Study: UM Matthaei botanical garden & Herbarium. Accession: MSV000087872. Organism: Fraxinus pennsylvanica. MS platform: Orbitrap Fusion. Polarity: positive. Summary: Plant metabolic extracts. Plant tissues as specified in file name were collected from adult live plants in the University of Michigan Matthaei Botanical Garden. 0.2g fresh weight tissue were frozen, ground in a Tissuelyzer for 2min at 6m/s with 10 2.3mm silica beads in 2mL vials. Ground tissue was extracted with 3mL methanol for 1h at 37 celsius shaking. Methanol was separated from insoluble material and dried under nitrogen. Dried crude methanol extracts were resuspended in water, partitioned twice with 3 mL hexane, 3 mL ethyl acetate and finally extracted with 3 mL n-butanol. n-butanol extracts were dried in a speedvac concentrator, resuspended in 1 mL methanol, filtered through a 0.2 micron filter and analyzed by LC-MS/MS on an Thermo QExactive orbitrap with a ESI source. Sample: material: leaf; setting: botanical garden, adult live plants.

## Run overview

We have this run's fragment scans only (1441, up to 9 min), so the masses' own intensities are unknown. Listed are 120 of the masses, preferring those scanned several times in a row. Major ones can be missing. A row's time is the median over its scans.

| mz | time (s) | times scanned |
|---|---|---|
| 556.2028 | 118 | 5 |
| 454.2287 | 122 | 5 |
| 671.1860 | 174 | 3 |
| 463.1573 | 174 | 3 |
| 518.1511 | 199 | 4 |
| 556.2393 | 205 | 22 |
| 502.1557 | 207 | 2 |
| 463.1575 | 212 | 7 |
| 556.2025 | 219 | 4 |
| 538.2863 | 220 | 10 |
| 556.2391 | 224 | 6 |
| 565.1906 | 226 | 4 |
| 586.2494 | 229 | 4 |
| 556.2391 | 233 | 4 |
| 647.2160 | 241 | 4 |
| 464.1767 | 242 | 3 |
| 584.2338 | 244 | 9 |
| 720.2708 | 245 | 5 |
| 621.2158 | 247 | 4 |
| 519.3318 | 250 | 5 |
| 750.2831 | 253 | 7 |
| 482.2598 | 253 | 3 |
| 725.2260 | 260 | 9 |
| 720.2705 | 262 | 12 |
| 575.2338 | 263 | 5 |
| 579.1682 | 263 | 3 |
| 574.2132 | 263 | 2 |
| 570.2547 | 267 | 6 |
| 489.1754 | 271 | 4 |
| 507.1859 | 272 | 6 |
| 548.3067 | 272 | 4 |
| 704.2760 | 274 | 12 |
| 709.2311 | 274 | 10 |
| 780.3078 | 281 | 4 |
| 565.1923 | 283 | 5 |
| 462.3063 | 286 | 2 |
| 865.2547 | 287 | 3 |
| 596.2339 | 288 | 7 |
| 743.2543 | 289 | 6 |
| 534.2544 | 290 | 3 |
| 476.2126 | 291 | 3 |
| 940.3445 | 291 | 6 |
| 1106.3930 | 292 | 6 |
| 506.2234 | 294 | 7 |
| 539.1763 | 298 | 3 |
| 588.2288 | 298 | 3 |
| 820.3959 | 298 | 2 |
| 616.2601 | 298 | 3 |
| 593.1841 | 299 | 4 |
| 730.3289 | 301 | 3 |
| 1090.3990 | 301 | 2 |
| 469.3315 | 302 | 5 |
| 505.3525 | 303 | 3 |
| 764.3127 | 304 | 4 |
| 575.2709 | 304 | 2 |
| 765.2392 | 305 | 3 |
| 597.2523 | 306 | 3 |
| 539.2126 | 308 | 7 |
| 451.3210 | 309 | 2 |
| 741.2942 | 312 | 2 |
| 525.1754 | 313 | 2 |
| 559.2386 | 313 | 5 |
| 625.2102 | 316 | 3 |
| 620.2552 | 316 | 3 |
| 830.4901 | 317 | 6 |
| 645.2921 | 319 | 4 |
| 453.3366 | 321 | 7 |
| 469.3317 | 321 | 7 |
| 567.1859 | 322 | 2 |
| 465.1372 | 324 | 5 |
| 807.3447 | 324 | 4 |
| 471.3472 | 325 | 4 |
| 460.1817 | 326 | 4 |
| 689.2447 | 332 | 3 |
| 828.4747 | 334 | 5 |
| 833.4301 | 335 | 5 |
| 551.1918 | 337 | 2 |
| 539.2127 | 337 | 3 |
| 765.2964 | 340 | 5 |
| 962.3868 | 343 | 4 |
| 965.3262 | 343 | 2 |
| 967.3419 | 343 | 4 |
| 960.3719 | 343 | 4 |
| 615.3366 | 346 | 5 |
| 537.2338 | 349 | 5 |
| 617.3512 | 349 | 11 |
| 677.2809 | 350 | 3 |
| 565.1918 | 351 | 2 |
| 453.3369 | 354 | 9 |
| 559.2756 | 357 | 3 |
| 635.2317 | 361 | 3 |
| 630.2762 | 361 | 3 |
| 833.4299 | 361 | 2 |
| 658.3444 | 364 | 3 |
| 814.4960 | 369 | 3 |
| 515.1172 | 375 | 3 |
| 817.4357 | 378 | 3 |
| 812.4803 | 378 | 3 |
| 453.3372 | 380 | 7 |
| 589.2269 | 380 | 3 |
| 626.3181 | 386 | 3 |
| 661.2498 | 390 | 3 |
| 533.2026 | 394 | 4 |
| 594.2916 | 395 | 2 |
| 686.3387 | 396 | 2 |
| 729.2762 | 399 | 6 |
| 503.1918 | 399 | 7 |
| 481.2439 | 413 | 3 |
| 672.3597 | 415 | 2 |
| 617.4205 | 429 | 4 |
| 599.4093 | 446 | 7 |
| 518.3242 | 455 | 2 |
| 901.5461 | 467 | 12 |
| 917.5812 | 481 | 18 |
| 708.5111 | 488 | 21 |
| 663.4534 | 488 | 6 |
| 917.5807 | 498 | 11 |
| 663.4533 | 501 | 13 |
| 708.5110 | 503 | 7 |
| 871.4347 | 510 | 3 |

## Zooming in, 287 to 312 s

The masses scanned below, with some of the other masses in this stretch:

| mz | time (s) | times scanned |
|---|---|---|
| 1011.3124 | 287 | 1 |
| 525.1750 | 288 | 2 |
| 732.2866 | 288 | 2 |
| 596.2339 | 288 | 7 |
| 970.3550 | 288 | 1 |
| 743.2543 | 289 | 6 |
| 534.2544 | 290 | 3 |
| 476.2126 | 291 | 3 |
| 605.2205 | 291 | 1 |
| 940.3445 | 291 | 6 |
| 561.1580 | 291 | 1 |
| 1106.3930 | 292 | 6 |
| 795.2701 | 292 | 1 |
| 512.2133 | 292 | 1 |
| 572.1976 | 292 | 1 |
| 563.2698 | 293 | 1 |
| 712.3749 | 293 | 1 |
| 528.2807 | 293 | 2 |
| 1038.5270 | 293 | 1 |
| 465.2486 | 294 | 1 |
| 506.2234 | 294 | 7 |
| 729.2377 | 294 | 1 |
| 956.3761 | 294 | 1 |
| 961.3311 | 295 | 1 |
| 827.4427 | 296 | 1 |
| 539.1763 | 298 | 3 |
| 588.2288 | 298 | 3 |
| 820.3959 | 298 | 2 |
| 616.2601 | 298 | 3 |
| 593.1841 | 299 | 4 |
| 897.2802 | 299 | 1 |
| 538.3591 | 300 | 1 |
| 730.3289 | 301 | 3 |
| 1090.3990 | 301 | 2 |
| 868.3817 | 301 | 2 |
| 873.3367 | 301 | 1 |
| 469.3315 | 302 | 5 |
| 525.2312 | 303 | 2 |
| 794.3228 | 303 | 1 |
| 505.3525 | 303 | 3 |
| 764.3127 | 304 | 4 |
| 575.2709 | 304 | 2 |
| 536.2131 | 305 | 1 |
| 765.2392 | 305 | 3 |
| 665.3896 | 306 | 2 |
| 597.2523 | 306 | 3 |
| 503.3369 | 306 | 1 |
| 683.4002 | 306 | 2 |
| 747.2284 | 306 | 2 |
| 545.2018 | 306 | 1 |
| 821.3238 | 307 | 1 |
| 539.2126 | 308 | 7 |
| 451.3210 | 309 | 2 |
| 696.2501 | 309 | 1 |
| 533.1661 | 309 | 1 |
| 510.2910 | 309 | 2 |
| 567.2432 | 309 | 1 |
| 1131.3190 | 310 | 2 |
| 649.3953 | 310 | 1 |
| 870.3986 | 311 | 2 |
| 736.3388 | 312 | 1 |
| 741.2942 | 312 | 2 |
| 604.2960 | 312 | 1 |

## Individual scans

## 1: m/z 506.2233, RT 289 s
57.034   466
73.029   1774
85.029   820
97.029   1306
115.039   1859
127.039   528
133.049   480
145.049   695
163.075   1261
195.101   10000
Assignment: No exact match. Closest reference: Gaultherin, COC(=O)c1ccccc1OC1OC(COC2OCC(O)C(O)C2O)C(O)C(O)C1O ([M+NH4]+ 464.1763), shifted by +42.0470 (+C3H6). Formula C22H32O12, [M+NH4]+. The link is tentative.
Annotated peaks:
57.034: C3H5O+
73.029: C3H5O2+
85.029: C4H5O2+
97.029: C5H5O2+
115.039: C5H7O3+
127.039: C6H7O3+
133.049: C5H9O4+
145.049: C6H9O4+
163.075: C10H11O2+
195.101: C11H15O3+

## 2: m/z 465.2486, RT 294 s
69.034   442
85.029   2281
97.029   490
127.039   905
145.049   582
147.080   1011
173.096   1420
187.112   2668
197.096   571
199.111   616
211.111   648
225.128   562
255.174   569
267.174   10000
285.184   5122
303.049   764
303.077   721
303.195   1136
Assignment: Likely formula C25H36O8 ([M+H]+, ion C25H37O8+). Confidence 0.94.
Annotated peaks:
69.034: C4H5O+
85.029: C4H5O2+
97.029: C5H5O2+
127.039: C6H7O3+
145.049: C6H9O4+
147.080: C10H11O+
173.096: C12H13O+
187.112: C13H15O+
197.096: C14H13O+
199.111: C14H15O+
211.111: C15H15O+
225.128: C16H17O+
255.174: C18H23O+
267.174: C19H23O+
285.184: C19H25O2+
303.195: C19H27O3+

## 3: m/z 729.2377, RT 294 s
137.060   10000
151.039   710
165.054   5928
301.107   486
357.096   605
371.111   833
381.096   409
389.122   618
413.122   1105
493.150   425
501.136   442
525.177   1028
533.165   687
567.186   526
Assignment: Tentative composition C36H41O16+. Confidence 0.81.
Annotated peaks:
137.060: C8H9O2+
151.039: C8H7O3+
165.054: C9H9O3+
301.107: C17H17O5+
357.096: C19H17O7+
371.111: C20H19O7+
381.096: C21H17O7+
389.122: C20H21O8+
413.122: C22H21O8+
493.150: C27H25O9+
525.177: C28H29O10+
533.165: C26H29O12+
567.186: C30H31O11+

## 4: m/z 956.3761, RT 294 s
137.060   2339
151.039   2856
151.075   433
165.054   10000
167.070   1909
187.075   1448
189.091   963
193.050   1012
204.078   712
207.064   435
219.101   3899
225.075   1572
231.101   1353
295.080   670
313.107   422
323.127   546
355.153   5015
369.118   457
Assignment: Tentative composition C44H62NO22+. Confidence 0.60.
Annotated peaks:
137.060: C8H9O2+
151.039: C8H7O3+
151.075: C9H11O2+
165.054: C9H9O3+
167.070: C9H11O3+
187.075: C12H11O2+
189.091: C12H13O2+
193.050: C10H9O4+
207.064: C11H11O4+
219.101: C13H15O3+
225.075: C11H13O5+
231.101: C14H15O3+
295.080: C14H15O7+
313.107: C18H17O5+
323.127: C20H19O4+
355.153: C21H23O5+
369.118: C17H21O9+

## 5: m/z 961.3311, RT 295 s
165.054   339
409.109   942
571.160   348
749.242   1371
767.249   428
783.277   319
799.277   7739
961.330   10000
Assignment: Likely formula C44H58O22 ([M+Na]+, ion C44H58NaO22+). Confidence 0.77.
Annotated peaks:
165.054: C9H9O3+
571.160: C30H28NaO10+
749.242: C37H42NaO15+
767.249: C37H44NaO16+
799.277: C38H48NaO17+
961.330: C44H58NaO22+ precursor

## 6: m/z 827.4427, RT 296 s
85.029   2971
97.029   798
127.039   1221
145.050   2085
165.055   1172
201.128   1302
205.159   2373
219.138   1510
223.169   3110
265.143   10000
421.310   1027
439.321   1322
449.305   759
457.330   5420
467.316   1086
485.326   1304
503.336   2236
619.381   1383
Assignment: Likely CC1CCC2(C(=O)OC3OC(COC4OC(CO)C(O)C(O)C4O)C(O)C(O)C3O)CCC3(C)C(=CCC4C5(C)CCC(O)C(C)(C(=O)O)C5CCC43C)C2C1(C)O or a close isomer (C42H66O16, [M+H]+). Confidence 0.79.
Annotated peaks:
85.029: C4H5O2+
97.029: C5H5O2+
127.039: C6H7O3+
145.050: C6H9O4+
165.055: C9H9O3+
201.128: C14H17O+
205.159: C14H21O+
219.138: C14H19O2+
223.169: C14H23O2+
265.143: C15H21O4+
421.310: C29H41O2+
439.321: C29H43O3+
449.305: C30H41O3+
457.330: C29H45O4+
467.316: C30H43O4+
485.326: C30H45O5+
503.336: C30H47O6+
619.381: C35H55O9+
Structure candidates for C42H66O16 [M+H]+, most likely first:
0.22 CC1CCC2(C(=O)OC3OC(COC4OC(CO)C(O)C(O)C4O)C(O)C(O)C3O)CCC3(C)C(=CCC4C5(C)CCC(O)C(C)(C(=O)O)C5CCC43C)C2C1(C)O
0.78 none of these

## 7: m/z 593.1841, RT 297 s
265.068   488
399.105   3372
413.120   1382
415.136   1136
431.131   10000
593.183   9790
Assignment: Likely formula C26H34O14 ([M+Na]+, ion C26H34NaO14+). Confidence 0.98. Class: Prenol lipids.
Annotated peaks:
265.068: C11H14NaO6+
399.105: C19H20NaO8+
413.120: C20H22NaO8+
415.136: C20H24NaO8+
431.131: C20H24NaO9+
593.183: C26H34NaO14+ precursor
Structure candidates for C26H34O14 [M+Na]+, most likely first:
0.24 2''-Methoxy-(S)-oleuropein, CC=C1C(OC2OC(CO)C(O)C(O)C2O)OC=C(C(=O)OC)C1CC(=O)OCC(OC)c1ccc(O)c(O)c1
0.76 none of these

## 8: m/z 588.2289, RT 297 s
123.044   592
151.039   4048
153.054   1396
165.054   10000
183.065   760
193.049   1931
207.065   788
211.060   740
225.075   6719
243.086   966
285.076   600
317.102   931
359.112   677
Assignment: Comes out with scan 7, and the two masses fit one molecule, C26H34O14, as [M+Na]+ there and [M+NH4]+ here. [M+NH4]+ of C26H34O14; a weak lead is 2''-Methoxy-(S)-oleuropein, CC=C1C(OC2OC(CO)C(O)C(O)C2O)OC=C(C(=O)OC)C1CC(=O)OCC(OC)c1ccc(O)c(O)c1 or something close to it. Confidence 0.52.
Annotated peaks:
123.044: C7H7O2+
151.039: C8H7O3+
153.054: C8H9O3+
165.054: C9H9O3+
183.065: C9H11O4+
193.049: C10H9O4+
207.065: C11H11O4+
211.060: C10H11O5+
225.075: C11H13O5+
243.086: C11H15O6+
285.076: C16H13O5+
317.102: C17H17O6+
Structure candidates for C26H34O14 [M+NH4]+, most likely first:
0.41 2''-Methoxy-(S)-oleuropein, CC=C1C(OC2OC(CO)C(O)C(O)C2O)OC=C(C(=O)OC)C1CC(=O)OCC(OC)c1ccc(O)c(O)c1
0.59 none of these

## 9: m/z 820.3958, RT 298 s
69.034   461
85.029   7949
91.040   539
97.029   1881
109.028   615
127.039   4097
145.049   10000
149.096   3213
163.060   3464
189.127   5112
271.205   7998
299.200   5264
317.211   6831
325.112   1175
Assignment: Likely formula C38H58O18 ([M+NH4]+, ion C38H62NO18+). Confidence 0.99. Class: Prenol lipids.
Annotated peaks:
69.034: C4H5O+
85.029: C4H5O2+
91.040: C3H7O3+
97.029: C5H5O2+
109.028: C6H5O2+
127.039: C6H7O3+
145.049: C6H9O4+
149.096: C10H13O+
163.060: C6H11O5+
189.127: C13H17O+
271.205: C19H27O+
299.200: C20H27O2+
317.211: C20H29O3+
325.112: C12H21O10+
Structure candidates for C38H58O18 [M+NH4]+, most likely first:
0.10 C=C1CC23CCC4C(C)(C(=O)O)CCCC45CC(CC1(OC1OC(CO)C(O)C(OC4OC(CO)C(O)C(O)C4O)C1OC1OC(CO)C(O)C(O)C1O)C2)C35
0.90 none of these

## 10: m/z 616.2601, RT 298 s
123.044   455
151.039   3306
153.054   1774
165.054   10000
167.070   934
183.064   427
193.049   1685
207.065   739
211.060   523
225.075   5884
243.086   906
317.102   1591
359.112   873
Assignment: Likely formula C28H38O14 ([M+NH4]+, ion C28H42NO14+). Confidence 0.98.
Annotated peaks:
123.044: C7H7O2+
151.039: C8H7O3+
153.054: C8H9O3+
165.054: C9H9O3+
167.070: C9H11O3+
183.064: C9H11O4+
193.049: C10H9O4+
207.065: C11H11O4+
211.060: C10H11O5+
225.075: C11H13O5+
243.086: C11H15O6+
317.102: C17H17O6+

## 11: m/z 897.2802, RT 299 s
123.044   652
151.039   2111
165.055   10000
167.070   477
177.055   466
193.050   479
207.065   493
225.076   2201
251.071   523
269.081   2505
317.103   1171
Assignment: Tentative composition C44H49O20+. Confidence 0.58.
Annotated peaks:
123.044: C7H7O2+
151.039: C8H7O3+
165.055: C9H9O3+
167.070: C9H11O3+
177.055: C10H9O3+
193.050: C10H9O4+
207.065: C11H11O4+
225.076: C11H13O5+
251.071: C16H11O3+
269.081: C16H13O4+
317.103: C17H17O6+

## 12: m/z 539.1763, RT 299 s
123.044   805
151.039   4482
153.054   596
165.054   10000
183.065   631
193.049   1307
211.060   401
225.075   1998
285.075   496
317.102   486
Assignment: Ion formula C25H31O13+; adduct and structure open. Confidence 0.98.
Annotated peaks:
123.044: C7H7O2+
151.039: C8H7O3+
153.054: C8H9O3+
165.054: C9H9O3+
183.065: C9H11O4+
193.049: C10H9O4+
211.060: C10H11O5+
225.075: C11H13O5+
285.075: C16H13O5+
317.102: C17H17O6+

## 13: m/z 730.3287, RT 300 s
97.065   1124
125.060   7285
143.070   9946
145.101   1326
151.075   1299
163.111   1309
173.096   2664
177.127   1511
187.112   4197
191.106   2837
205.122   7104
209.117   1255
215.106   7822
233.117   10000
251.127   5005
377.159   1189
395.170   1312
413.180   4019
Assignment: Likely formula C34H48O16 ([M+NH4]+, ion C34H52NO16+). Confidence 0.93.
Annotated peaks:
97.065: C6H9O+
125.060: C7H9O2+
143.070: C7H11O3+
145.101: C11H13+
151.075: C9H11O2+
163.111: C11H15O+
173.096: C12H13O+
177.127: C12H17O+
187.112: C13H15O+
191.106: C12H15O2+
205.122: C13H17O2+
209.117: C12H17O3+
215.106: C14H15O2+
233.117: C14H17O3+
251.127: C14H19O4+
377.159: C20H25O7+
395.170: C20H27O8+
413.180: C20H29O9+

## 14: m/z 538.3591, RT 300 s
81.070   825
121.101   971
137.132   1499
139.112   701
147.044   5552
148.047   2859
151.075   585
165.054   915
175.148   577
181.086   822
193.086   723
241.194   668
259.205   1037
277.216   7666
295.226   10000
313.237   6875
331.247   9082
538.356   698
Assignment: Ranked ion formulas (unconfirmed): C26H52NO10+, score 0.68. The first would be C26H48O10 as [M+NH4]+. If C26H52NO10+: peaks explained: 331.247 C18H35O5+, 313.237 C18H33O4+, 295.226 C18H31O3+, 277.216 C18H29O2+, 259.205 C18H27O+, 241.194 C18H25+, 193.086 C11H13O3+, 181.086 C10H13O3+, 175.148 C13H19+, 165.054 C9H9O3+, 151.075 C9H11O2+, 147.044 C9H7O2+, 139.112 C9H15O+, 137.132 C10H17+, 121.101 C9H13+, 81.070 C6H9+. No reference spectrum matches.

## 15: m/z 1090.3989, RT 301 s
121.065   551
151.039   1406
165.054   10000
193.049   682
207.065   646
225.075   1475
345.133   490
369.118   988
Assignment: Likely formula C48H64O27 ([M+NH4]+, ion C48H68NO27+). Confidence 0.93. Class: Saccharolipids.
Annotated peaks:
121.065: C8H9O+
151.039: C8H7O3+
165.054: C9H9O3+
193.049: C10H9O4+
207.065: C11H11O4+
225.075: C11H13O5+
345.133: C19H21O6+
369.118: C17H21O9+
Structure candidates for C48H64O27 [M+NH4]+, most likely first:
0.14 Oleonuezhenide, CC=C1C(OC2OC(CO)C(O)C(O)C2O)OC=C(C(=O)OC)C1CC(=O)OCC1OC(OCCc2ccc(O)cc2)C(OC(=O)CC2C(C(=O)OC)=COC(OC3OC(CO)C(O)C(O)C3O)C2=CC)C(O)C1O
0.10 CC=C1C(OC2OC(CO)C(O)C(O)C2O)OC=C(C(=O)OC)C1CC(=O)OCC1OC(OCCc2ccc(O)cc2)C(O)C(O)C1OC(=O)CC1C(C(=O)OC)=COC(OC2OC(CO)C(O)C(O)C2O)C1=CC
0.06 CC=C1C(OC2OC(CO)C(O)C(O)C2O)OC=C(C(=O)OC)C1CC(=O)Oc1ccc(CCOC2OC(CCC(=O)OC3C(C(=O)OC)=COC(OC4OC(CO)C(O)C(O)C4O)C3=CC)C(O)C(O)C2O)cc1
0.04 CC=C1C(OC2OC(CO)C(O)C(O)C2O)OC=C(C(=O)OC)C1CC(=O)OCCc1ccc(OC2OC(COC(=O)CC3C(C(=O)OC)=COC(OC4OC(CO)C(O)C(O)C4O)C3=CC)C(O)C(O)C2O)cc1
0.03 CC=C1C(OC2OC(CO)C(O)C(O)C2O)OC=C(C(=O)OC)C1CC(=O)OC1C(O)C(CO)OC(OC2OC=C(C(=O)OC)C(CC(=O)OCC3OC(OCCc4ccc(O)cc4)C(O)C(O)C3O)C2=CC)C1O
0.63 none of these

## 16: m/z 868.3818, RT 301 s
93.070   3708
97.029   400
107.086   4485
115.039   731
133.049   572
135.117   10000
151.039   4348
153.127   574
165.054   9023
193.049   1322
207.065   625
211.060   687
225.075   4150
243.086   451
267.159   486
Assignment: By mass alone: 153.127 C10H17O+, 135.117 C10H15+, 115.039 C5H7O3+, 107.086 C8H11+, 93.070 C7H9+. Formula: undetermined. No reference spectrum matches.

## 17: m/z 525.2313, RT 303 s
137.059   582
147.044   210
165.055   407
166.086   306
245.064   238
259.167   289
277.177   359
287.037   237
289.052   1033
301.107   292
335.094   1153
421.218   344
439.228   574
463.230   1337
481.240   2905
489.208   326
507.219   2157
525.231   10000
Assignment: Tentative composition C24H38NaO11+. Confidence 0.51.
Annotated peaks:
137.059: C8H9O2+
147.044: C9H7O2+
165.055: C9H9O3+
245.064: C8H14NaO7+
259.167: C15H24NaO2+
277.177: C15H26NaO3+
287.037: C9H12NaO9+
289.052: C9H14NaO9+
335.094: C11H20NaO10+
421.218: C21H34NaO7+
439.228: C21H36NaO8+ (loss of C3H2O3)
463.230: C23H36NaO8+ (loss of CH2O3)
481.240: C23H38NaO9+ (loss of CO2)
507.219: C24H36NaO10+ (loss of H2O)
525.231: C24H38NaO11+ precursor

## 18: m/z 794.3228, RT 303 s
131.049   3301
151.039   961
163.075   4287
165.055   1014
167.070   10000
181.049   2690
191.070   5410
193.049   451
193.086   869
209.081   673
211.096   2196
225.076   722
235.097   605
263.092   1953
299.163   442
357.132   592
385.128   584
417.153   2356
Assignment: [M+NH4]+ of C38H48O17; a weak lead is COc1cc(C(O)C(CO)Oc2c(OC)cc(C3OC(c4cc(OC)c(O)c(OC)c4)C4COCC34)cc2OC)ccc1OC1OC(CO)C(O)C(O)C1O or something close to it. Confidence 0.51. Class: Lignan glycosides.
Annotated peaks:
131.049: C9H7O+
151.039: C8H7O3+
163.075: C10H11O2+
165.055: C9H9O3+
167.070: C9H11O3+
181.049: C9H9O4+
191.070: C11H11O3+
193.049: C10H9O4+
193.086: C11H13O3+
209.081: C11H13O4+
211.096: C11H15O4+
225.076: C11H13O5+
235.097: C13H15O4+
263.092: C14H15O5+
299.163: C19H23O3+
357.132: C20H21O6+
385.128: C21H21O7+
417.153: C22H25O8+

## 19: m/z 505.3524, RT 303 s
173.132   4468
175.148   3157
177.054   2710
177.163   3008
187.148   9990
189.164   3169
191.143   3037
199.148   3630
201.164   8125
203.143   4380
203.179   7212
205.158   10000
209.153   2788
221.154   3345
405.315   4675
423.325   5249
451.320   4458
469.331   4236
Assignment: Likely formula C30H48O6 ([M+H]+, ion C30H49O6+). Confidence 0.98.
Annotated peaks:
173.132: C13H17+
175.148: C13H19+
177.054: C10H9O3+
177.163: C13H21+
187.148: C14H19+
189.164: C14H21+
191.143: C13H19O+
199.148: C15H19+
201.164: C15H21+
203.143: C14H19O+
203.179: C15H23+
205.158: C14H21O+
209.153: C13H21O2+
221.154: C14H21O2+
405.315: C29H41O+
423.325: C29H43O2+
451.320: C30H43O3+ (loss of 3 H2O)
469.331: C30H45O4+ (loss of 2 H2O)
Structure candidates for C30H48O6 [M+H]+, most likely first:
0.15 Myrianthic acid, CC1CCC2(C(=O)O)CCC3(C)C(=CCC4C5(C)CC(O)C(O)C(C)(CO)C5CCC43C)C2C1(C)O
0.10 Arjungenin, CC1(C)CCC2(C(=O)O)CCC3(C)C(=CCC4C5(C)CC(O)C(O)C(C)(CO)C5CCC43C)C2C1O
0.04 1,2,3,19-Tetrahydroxyurs-12-en-28-oic acid, CC1CCC2(C(=O)O)CCC3(C)C(=CCC4C5(C)C(O)C(O)C(O)C(C)(C)C5CCC43C)C2C1(C)O
0.71 none of these

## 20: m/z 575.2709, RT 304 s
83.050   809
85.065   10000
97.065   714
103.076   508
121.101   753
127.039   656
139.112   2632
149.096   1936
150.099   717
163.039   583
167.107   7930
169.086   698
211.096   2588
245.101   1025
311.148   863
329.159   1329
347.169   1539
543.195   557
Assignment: Tentative composition C27H43O13+. Confidence 0.63.
Annotated peaks:
83.050: C5H7O+
85.065: C5H9O+
97.065: C6H9O+
103.076: C5H11O2+
121.101: C9H13+
127.039: C6H7O3+
139.112: C9H15O+
149.096: C10H13O+
163.039: C9H7O3+
167.107: C10H15O2+
169.086: C9H13O3+
211.096: C11H15O4+
245.101: C11H17O6+
311.148: C16H23O6+
329.159: C16H25O7+
347.169: C16H27O8+

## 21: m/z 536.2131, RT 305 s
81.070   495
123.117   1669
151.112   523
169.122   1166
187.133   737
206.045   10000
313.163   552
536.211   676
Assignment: Tentative composition C26H34NO11+. This ion alone may not settle the call. Confidence 0.62.
Annotated peaks:
81.070: C6H9+
123.117: C9H15+
151.112: C10H15O+
169.122: C10H17O2+
187.133: C10H19O3+
206.045: C10H8NO4+
313.163: C16H25O6+
536.211: C26H34NO11+ precursor

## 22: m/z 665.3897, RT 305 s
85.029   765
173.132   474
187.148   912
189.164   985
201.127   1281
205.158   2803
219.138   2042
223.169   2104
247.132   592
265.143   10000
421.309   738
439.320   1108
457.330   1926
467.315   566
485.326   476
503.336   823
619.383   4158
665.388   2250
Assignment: Ion formula C36H57O11+; adduct and structure open. Confidence 0.99.
Annotated peaks:
85.029: C4H5O2+
173.132: C13H17+
187.148: C14H19+
189.164: C14H21+
201.127: C14H17O+
205.158: C14H21O+
219.138: C14H19O2+
223.169: C14H23O2+
247.132: C15H19O3+
265.143: C15H21O4+
421.309: C29H41O2+
439.320: C29H43O3+
457.330: C29H45O4+
467.315: C30H43O4+
485.326: C30H45O5+
503.336: C30H47O6+
619.383: C35H55O9+ (loss of CH2O2)
665.388: C36H57O11+ precursor

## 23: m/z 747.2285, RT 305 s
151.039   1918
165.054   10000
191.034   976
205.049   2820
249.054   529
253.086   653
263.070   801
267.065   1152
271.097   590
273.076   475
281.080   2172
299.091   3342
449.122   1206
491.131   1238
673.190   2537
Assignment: Ranked ion formulas (unconfirmed): C39H39O15+, score 0.58. The first would be C39H38O15 as [M+H]+. If C39H39O15+: assigned product ions: 673.190 C36H33O13+, 491.131 C27H23O9+, 449.122 C25H21O8+, 299.091 C17H15O5+, 281.080 C17H13O4+, 273.076 C15H13O5+, 271.097 C16H15O4+, 267.065 C16H11O4+, 263.070 C17H11O3+, 253.086 C16H13O3+, 249.054 C16H9O3+, 205.049 C11H9O4+, 191.034 C10H7O4+, 165.054 C9H9O3+, 151.039 C8H7O3+. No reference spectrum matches.

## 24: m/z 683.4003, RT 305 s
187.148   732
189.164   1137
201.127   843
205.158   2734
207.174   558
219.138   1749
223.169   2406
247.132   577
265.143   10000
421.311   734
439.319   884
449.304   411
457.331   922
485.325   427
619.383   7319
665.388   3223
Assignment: Likely formula C36H58O12 ([M+H]+, ion C36H59O12+). Confidence 0.90.
Annotated peaks:
187.148: C14H19+
189.164: C14H21+
201.127: C14H17O+
205.158: C14H21O+
207.174: C14H23O+
219.138: C14H19O2+
223.169: C14H23O2+
247.132: C15H19O3+
265.143: C15H21O4+
439.319: C29H43O3+
457.331: C29H45O4+
485.325: C30H45O5+
619.383: C35H55O9+ (loss of CH2O2 + H2O)
665.388: C36H57O11+ (loss of H2O)

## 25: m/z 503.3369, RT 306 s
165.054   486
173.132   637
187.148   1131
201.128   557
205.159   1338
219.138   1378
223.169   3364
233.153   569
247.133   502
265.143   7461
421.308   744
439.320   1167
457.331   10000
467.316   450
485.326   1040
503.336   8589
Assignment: Ion formula C30H47O6+; adduct and structure open. Confidence 0.99.
Annotated peaks:
165.054: C9H9O3+
173.132: C13H17+
187.148: C14H19+
201.128: C14H17O+
205.159: C14H21O+
219.138: C14H19O2+
223.169: C14H23O2+
233.153: C15H21O2+
247.133: C15H19O3+
265.143: C15H21O4+
421.308: C29H41O2+
439.320: C29H43O3+ (loss of CH2O2 + H2O)
457.331: C29H45O4+ (loss of CH2O2)
467.316: C30H43O4+ (loss of 2 H2O)
485.326: C30H45O5+ (loss of H2O)
503.336: C30H47O6+ precursor

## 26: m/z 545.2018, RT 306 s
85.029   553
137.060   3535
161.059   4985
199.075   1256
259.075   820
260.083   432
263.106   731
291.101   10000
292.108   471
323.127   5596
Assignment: Ion formula C28H33O11+; adduct and structure open. Confidence 0.99.
Annotated peaks:
85.029: C4H5O2+
137.060: C8H9O2+
161.059: C10H9O2+
199.075: C13H11O2+
259.075: C18H11O2+
263.106: C18H15O2+
291.101: C19H15O3+
323.127: C20H19O4+

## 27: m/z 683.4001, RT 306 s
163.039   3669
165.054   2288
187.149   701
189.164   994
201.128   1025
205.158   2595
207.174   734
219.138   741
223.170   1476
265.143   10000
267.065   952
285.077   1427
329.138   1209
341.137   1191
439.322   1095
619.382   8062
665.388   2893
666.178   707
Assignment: Likely formula C36H58O12 ([M+H]+, ion C36H59O12+). Confidence 0.90.
Annotated peaks:
163.039: C9H7O3+
165.054: C9H9O3+
187.149: C14H19+
189.164: C14H21+
201.128: C14H17O+
205.158: C14H21O+
207.174: C14H23O+
219.138: C14H19O2+
223.170: C14H23O2+
265.143: C15H21O4+
267.065: C16H11O4+
285.077: C16H13O5+
329.138: C19H21O5+
341.137: C20H21O5+
439.322: C29H43O3+
619.382: C35H55O9+ (loss of CH2O2 + H2O)
665.388: C36H57O11+ (loss of H2O)

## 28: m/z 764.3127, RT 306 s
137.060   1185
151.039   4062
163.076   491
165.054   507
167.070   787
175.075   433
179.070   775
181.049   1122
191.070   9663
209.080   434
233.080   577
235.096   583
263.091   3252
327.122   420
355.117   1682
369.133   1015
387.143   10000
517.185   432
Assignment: [M+NH4]+ of C37H46O16; a weak lead is COc1cc(C2OC(c3cc(OC)c(OC(CO)C(O)c4ccc(OC5OC(CO)C(O)C(O)C5O)c(OC)c4)c(OC)c3)C3COCC23)ccc1O or something close to it. Confidence 0.52.
Annotated peaks:
137.060: C8H9O2+
151.039: C8H7O3+
163.076: C10H11O2+
165.054: C9H9O3+
167.070: C9H11O3+
175.075: C11H11O2+
179.070: C10H11O3+
181.049: C9H9O4+
191.070: C11H11O3+
209.080: C11H13O4+
233.080: C13H13O4+
235.096: C13H15O4+
263.091: C14H15O5+
327.122: C19H19O5+
355.117: C20H19O6+
369.133: C21H21O6+
387.143: C21H23O7+

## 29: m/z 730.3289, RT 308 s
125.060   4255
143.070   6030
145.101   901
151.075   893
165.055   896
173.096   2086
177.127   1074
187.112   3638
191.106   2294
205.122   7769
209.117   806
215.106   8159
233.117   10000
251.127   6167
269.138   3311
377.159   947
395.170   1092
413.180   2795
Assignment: Likely formula C34H48O16 ([M+NH4]+, ion C34H52NO16+). Confidence 0.93.
Annotated peaks:
125.060: C7H9O2+
143.070: C7H11O3+
145.101: C11H13+
151.075: C9H11O2+
165.055: C9H9O3+
173.096: C12H13O+
177.127: C12H17O+
187.112: C13H15O+
191.106: C12H15O2+
205.122: C13H17O2+
209.117: C12H17O3+
215.106: C14H15O2+
233.117: C14H17O3+
251.127: C14H19O4+
269.138: C14H21O5+
377.159: C20H25O7+
395.170: C20H27O8+
413.180: C20H29O9+

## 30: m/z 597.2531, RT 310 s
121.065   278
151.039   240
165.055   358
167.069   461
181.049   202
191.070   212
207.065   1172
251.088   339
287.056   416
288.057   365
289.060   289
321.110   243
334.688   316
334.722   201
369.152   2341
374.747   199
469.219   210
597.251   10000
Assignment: Tentative composition C29H41O13+. A better scan would help confirm this.

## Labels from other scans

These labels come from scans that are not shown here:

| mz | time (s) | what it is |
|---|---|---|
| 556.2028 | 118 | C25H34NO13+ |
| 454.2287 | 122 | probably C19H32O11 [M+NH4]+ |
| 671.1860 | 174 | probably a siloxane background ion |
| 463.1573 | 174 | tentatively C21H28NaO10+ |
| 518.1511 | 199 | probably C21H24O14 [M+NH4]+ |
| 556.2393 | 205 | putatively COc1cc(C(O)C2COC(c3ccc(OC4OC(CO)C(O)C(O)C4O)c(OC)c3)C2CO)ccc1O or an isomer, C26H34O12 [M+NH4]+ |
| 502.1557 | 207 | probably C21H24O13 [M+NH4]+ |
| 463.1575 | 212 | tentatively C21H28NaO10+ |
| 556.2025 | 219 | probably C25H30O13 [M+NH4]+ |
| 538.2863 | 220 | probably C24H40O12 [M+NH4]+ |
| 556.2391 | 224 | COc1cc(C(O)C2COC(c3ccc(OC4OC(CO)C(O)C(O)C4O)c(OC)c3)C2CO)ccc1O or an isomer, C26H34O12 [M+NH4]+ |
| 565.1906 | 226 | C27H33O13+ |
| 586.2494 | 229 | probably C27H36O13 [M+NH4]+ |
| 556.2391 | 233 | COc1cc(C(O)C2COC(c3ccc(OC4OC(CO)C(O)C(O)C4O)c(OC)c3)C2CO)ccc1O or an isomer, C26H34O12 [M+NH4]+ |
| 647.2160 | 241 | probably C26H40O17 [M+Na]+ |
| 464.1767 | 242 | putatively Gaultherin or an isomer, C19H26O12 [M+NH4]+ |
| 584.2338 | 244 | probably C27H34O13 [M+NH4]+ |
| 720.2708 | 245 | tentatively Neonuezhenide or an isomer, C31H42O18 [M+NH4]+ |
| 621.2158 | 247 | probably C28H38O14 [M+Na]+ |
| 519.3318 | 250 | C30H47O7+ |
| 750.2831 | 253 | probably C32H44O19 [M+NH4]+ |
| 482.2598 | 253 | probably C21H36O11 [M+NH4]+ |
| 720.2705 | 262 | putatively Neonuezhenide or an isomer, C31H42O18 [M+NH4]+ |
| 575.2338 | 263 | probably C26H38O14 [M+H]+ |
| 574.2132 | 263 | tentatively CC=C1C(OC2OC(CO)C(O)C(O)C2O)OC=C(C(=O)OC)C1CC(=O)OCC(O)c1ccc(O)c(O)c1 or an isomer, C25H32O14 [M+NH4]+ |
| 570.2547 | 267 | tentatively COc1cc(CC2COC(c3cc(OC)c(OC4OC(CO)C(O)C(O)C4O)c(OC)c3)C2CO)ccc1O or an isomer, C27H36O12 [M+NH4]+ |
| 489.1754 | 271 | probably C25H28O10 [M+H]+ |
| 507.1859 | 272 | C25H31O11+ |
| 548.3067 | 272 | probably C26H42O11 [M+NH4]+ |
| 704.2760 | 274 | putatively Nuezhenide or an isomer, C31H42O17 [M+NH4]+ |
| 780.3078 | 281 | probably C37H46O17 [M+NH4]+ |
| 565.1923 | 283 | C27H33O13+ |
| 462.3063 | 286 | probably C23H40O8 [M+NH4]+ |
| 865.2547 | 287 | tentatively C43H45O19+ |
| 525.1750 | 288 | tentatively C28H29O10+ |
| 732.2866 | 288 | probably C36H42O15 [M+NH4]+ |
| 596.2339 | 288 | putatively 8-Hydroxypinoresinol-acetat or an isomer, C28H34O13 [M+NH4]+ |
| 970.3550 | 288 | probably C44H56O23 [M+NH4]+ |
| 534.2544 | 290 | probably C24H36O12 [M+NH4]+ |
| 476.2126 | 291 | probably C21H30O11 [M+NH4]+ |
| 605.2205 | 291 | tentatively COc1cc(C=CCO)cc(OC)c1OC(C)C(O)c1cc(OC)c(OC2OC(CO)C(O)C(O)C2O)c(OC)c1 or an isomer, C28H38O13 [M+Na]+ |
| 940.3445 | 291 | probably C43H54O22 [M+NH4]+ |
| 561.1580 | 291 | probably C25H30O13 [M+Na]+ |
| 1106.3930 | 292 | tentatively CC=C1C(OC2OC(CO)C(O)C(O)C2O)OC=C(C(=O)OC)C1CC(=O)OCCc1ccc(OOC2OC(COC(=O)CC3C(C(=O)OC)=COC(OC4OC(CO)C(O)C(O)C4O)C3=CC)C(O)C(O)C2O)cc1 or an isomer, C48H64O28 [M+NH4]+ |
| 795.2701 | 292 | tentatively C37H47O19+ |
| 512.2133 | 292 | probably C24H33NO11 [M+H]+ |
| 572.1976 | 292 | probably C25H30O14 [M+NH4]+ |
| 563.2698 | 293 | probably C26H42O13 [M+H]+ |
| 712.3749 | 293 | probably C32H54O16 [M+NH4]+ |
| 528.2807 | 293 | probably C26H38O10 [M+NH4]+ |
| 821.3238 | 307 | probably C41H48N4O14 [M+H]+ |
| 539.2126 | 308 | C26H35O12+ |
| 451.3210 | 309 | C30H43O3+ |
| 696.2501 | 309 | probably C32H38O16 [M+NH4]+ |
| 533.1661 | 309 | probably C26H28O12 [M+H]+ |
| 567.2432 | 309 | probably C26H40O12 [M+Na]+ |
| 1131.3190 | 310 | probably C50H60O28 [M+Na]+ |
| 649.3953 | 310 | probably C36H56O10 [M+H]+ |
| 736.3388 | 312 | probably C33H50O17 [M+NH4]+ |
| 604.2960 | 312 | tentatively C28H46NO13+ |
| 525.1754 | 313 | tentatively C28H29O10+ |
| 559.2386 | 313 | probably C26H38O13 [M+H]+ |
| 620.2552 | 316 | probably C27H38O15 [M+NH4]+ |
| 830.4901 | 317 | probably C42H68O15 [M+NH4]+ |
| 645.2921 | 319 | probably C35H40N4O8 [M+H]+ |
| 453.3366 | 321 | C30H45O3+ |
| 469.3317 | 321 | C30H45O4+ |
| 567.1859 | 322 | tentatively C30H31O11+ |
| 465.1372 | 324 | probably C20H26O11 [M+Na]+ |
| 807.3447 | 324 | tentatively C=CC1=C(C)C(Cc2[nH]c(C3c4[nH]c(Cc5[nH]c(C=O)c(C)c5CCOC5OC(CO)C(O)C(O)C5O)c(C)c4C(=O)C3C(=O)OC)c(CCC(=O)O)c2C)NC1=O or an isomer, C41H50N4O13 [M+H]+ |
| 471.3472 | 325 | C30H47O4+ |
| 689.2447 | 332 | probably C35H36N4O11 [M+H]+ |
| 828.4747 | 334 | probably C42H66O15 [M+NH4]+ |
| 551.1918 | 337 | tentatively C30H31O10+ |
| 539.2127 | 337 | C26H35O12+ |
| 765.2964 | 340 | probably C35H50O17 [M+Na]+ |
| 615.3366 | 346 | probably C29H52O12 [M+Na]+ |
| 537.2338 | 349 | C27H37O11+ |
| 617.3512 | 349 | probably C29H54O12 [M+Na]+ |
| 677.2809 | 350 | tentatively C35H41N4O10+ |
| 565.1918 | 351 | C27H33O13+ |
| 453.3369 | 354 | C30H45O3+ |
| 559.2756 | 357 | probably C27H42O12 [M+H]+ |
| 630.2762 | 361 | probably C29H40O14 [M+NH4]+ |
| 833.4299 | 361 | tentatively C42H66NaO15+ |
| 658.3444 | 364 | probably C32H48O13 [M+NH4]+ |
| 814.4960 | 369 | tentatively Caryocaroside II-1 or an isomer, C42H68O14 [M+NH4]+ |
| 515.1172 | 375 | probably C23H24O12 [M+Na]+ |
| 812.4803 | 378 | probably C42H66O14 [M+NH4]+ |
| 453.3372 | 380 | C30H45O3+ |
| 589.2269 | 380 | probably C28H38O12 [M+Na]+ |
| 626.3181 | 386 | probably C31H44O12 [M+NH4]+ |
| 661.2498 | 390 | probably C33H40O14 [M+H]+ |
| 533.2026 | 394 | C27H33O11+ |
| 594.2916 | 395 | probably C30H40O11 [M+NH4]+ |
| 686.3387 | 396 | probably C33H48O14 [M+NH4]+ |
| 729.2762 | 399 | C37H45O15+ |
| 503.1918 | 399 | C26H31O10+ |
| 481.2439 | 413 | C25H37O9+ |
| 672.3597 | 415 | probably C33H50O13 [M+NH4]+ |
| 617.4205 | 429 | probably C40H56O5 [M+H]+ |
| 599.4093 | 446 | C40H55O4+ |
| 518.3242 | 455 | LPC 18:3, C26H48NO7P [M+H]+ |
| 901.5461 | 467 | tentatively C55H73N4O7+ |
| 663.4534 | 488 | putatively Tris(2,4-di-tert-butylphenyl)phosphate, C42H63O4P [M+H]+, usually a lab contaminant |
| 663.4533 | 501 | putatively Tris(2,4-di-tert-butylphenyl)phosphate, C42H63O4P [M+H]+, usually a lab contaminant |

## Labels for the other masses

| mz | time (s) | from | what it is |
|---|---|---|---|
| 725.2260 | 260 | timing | probably [M+Na]+ of the molecule that gives 720.2705 (putatively Neonuezhenide or an isomer) |
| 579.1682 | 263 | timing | probably [M+Na]+ of the molecule that gives 574.2132 (C25H32O14) |
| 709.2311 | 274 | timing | probably [M+Na]+ of the molecule that gives 704.2760 (putatively Nuezhenide or an isomer) |
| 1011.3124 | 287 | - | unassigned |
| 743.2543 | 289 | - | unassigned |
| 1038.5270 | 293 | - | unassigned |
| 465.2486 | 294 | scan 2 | probably C25H36O8 [M+H]+ |
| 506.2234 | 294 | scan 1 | probably C22H32O12 [M+NH4]+ |
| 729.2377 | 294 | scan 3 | tentatively C36H41O16+ |
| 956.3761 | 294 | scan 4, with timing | probably [M+NH4]+ of the molecule that gives 961.3311 (C44H58O22) |
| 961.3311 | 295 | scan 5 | probably C44H58O22 [M+Na]+ |
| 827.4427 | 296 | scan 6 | likely CC1CCC2(C(=O)OC3OC(COC4OC(CO)C(O)C(O)C4O)C(O)C(O)C3O)CCC3(C)C(=CCC4C5(C)CCC(O)C(C)(C(=O)O)C5CCC43C)C2C1(C)O or an isomer, C42H66O16 [M+H]+ |
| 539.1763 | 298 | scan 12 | C25H31O13+ |
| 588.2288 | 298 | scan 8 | tentatively 2''-Methoxy-(S)-oleuropein or an isomer, C26H34O14 [M+NH4]+ |
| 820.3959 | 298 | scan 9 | probably C38H58O18 [M+NH4]+ |
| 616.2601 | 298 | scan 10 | probably C28H38O14 [M+NH4]+ |
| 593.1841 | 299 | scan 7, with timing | probably [M+Na]+ of the molecule that gives 588.2288 (tentatively 2''-Methoxy-(S)-oleuropein or an isomer) |
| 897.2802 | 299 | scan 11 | tentatively C44H49O20+ |
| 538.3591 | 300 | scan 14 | unassigned |
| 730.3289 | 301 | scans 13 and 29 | probably C34H48O16 [M+NH4]+ |
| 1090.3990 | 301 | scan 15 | probably C48H64O27 [M+NH4]+ |
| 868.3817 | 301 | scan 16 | unassigned |
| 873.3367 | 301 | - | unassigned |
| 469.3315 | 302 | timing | probably [M+H-2H2O]+ of the molecule that gives 505.3525 (C30H48O6) |
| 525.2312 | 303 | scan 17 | tentatively C24H38NaO11+ |
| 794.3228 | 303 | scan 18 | tentatively COc1cc(C(O)C(CO)Oc2c(OC)cc(C3OC(c4cc(OC)c(O)c(OC)c4)C4COCC34)cc2OC)ccc1OC1OC(CO)C(O)C(O)C1O or an isomer, C38H48O17 [M+NH4]+ |
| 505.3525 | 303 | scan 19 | probably C30H48O6 [M+H]+ |
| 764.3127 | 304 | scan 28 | tentatively COc1cc(C2OC(c3cc(OC)c(OC(CO)C(O)c4ccc(OC5OC(CO)C(O)C(O)C5O)c(OC)c4)c(OC)c3)C3COCC23)ccc1O or an isomer, C37H46O16 [M+NH4]+ |
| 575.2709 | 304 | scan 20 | tentatively C27H43O13+ |
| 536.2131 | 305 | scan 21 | tentatively C26H34NO11+ |
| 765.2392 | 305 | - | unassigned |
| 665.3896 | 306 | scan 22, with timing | probably [M+H-H2O]+ of the molecule that gives 683.4002 (C36H58O12) |
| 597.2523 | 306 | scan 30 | tentatively C29H41O13+ |
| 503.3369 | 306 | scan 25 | C30H47O6+ |
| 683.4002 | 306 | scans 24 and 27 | probably C36H58O12 [M+H]+ |
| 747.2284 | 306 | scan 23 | unassigned |
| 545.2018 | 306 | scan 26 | C28H33O11+ |
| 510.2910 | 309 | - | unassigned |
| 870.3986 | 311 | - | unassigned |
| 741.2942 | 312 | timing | probably [M+Na]+ of the molecule that gives 736.3388 (C33H50O17) |
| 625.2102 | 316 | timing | probably [M+Na]+ of the molecule that gives 620.2552 (C27H38O15) |
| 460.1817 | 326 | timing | probably [M+NH4]+ of the molecule that gives 465.1372 (C20H26O11) |
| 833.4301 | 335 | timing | probably [M+Na]+ of the molecule that gives 828.4747 (C42H66O15) |
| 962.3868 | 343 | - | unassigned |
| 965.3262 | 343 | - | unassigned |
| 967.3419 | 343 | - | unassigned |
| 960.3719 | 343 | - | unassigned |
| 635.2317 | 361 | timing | probably [M+Na]+ of the molecule that gives 630.2762 (C29H40O14) |
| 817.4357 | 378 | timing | probably [M+Na]+ of the molecule that gives 812.4803 (C42H66O14) |
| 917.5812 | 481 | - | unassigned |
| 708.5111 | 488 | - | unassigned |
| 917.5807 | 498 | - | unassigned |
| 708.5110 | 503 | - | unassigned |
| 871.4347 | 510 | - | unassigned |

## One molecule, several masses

- At 262 s, 2 masses probably come from one molecule, putatively Neonuezhenide or an isomer (C31H42O18): 720.2705 [M+NH4]+ and 725.2260 [M+Na]+.
- At 263 s, 2 masses probably come from one molecule, tentatively CC=C1C(OC2OC(CO)C(O)C(O)C2O)OC=C(C(=O)OC)C1CC(=O)OCC(O)c1ccc(O)c(O)c1 or an isomer (C25H32O14): 574.2132 [M+NH4]+ and 579.1682 [M+Na]+.
- At 274 s, 2 masses probably come from one molecule, putatively Nuezhenide or an isomer (C31H42O17): 704.2760 [M+NH4]+ and 709.2311 [M+Na]+.
- At 295 s, 2 masses probably come from one molecule, C44H58O22: 961.3311 [M+Na]+ and 956.3761 [M+NH4]+.
- At 298 s, 2 masses probably come from one molecule, tentatively 2''-Methoxy-(S)-oleuropein or an isomer (C26H34O14): 588.2288 [M+NH4]+ and 593.1841 [M+Na]+.
- At 303 s, 2 masses probably come from one molecule, C30H48O6: 505.3525 [M+H]+ and 469.3315 [M+H-2H2O]+.
- At 306 s, 2 masses probably come from one molecule, C36H58O12: 683.4002 [M+H]+ and 665.3896 [M+H-H2O]+.
- At 312 s, 2 masses probably come from one molecule, C33H50O17: 736.3388 [M+NH4]+ and 741.2942 [M+Na]+.
- At 316 s, 2 masses probably come from one molecule, C27H38O15: 620.2552 [M+NH4]+ and 625.2102 [M+Na]+.
- At 324 s, 2 masses probably come from one molecule, C20H26O11: 465.1372 [M+Na]+ and 460.1817 [M+NH4]+.
- At 334 s, 2 masses probably come from one molecule, C42H66O15: 828.4747 [M+NH4]+ and 833.4301 [M+Na]+.
- At 361 s, 2 masses probably come from one molecule, C29H40O14: 630.2762 [M+NH4]+ and 635.2317 [M+Na]+.
- At 378 s, 2 masses probably come from one molecule, C42H66O14: 812.4803 [M+NH4]+ and 817.4357 [M+Na]+.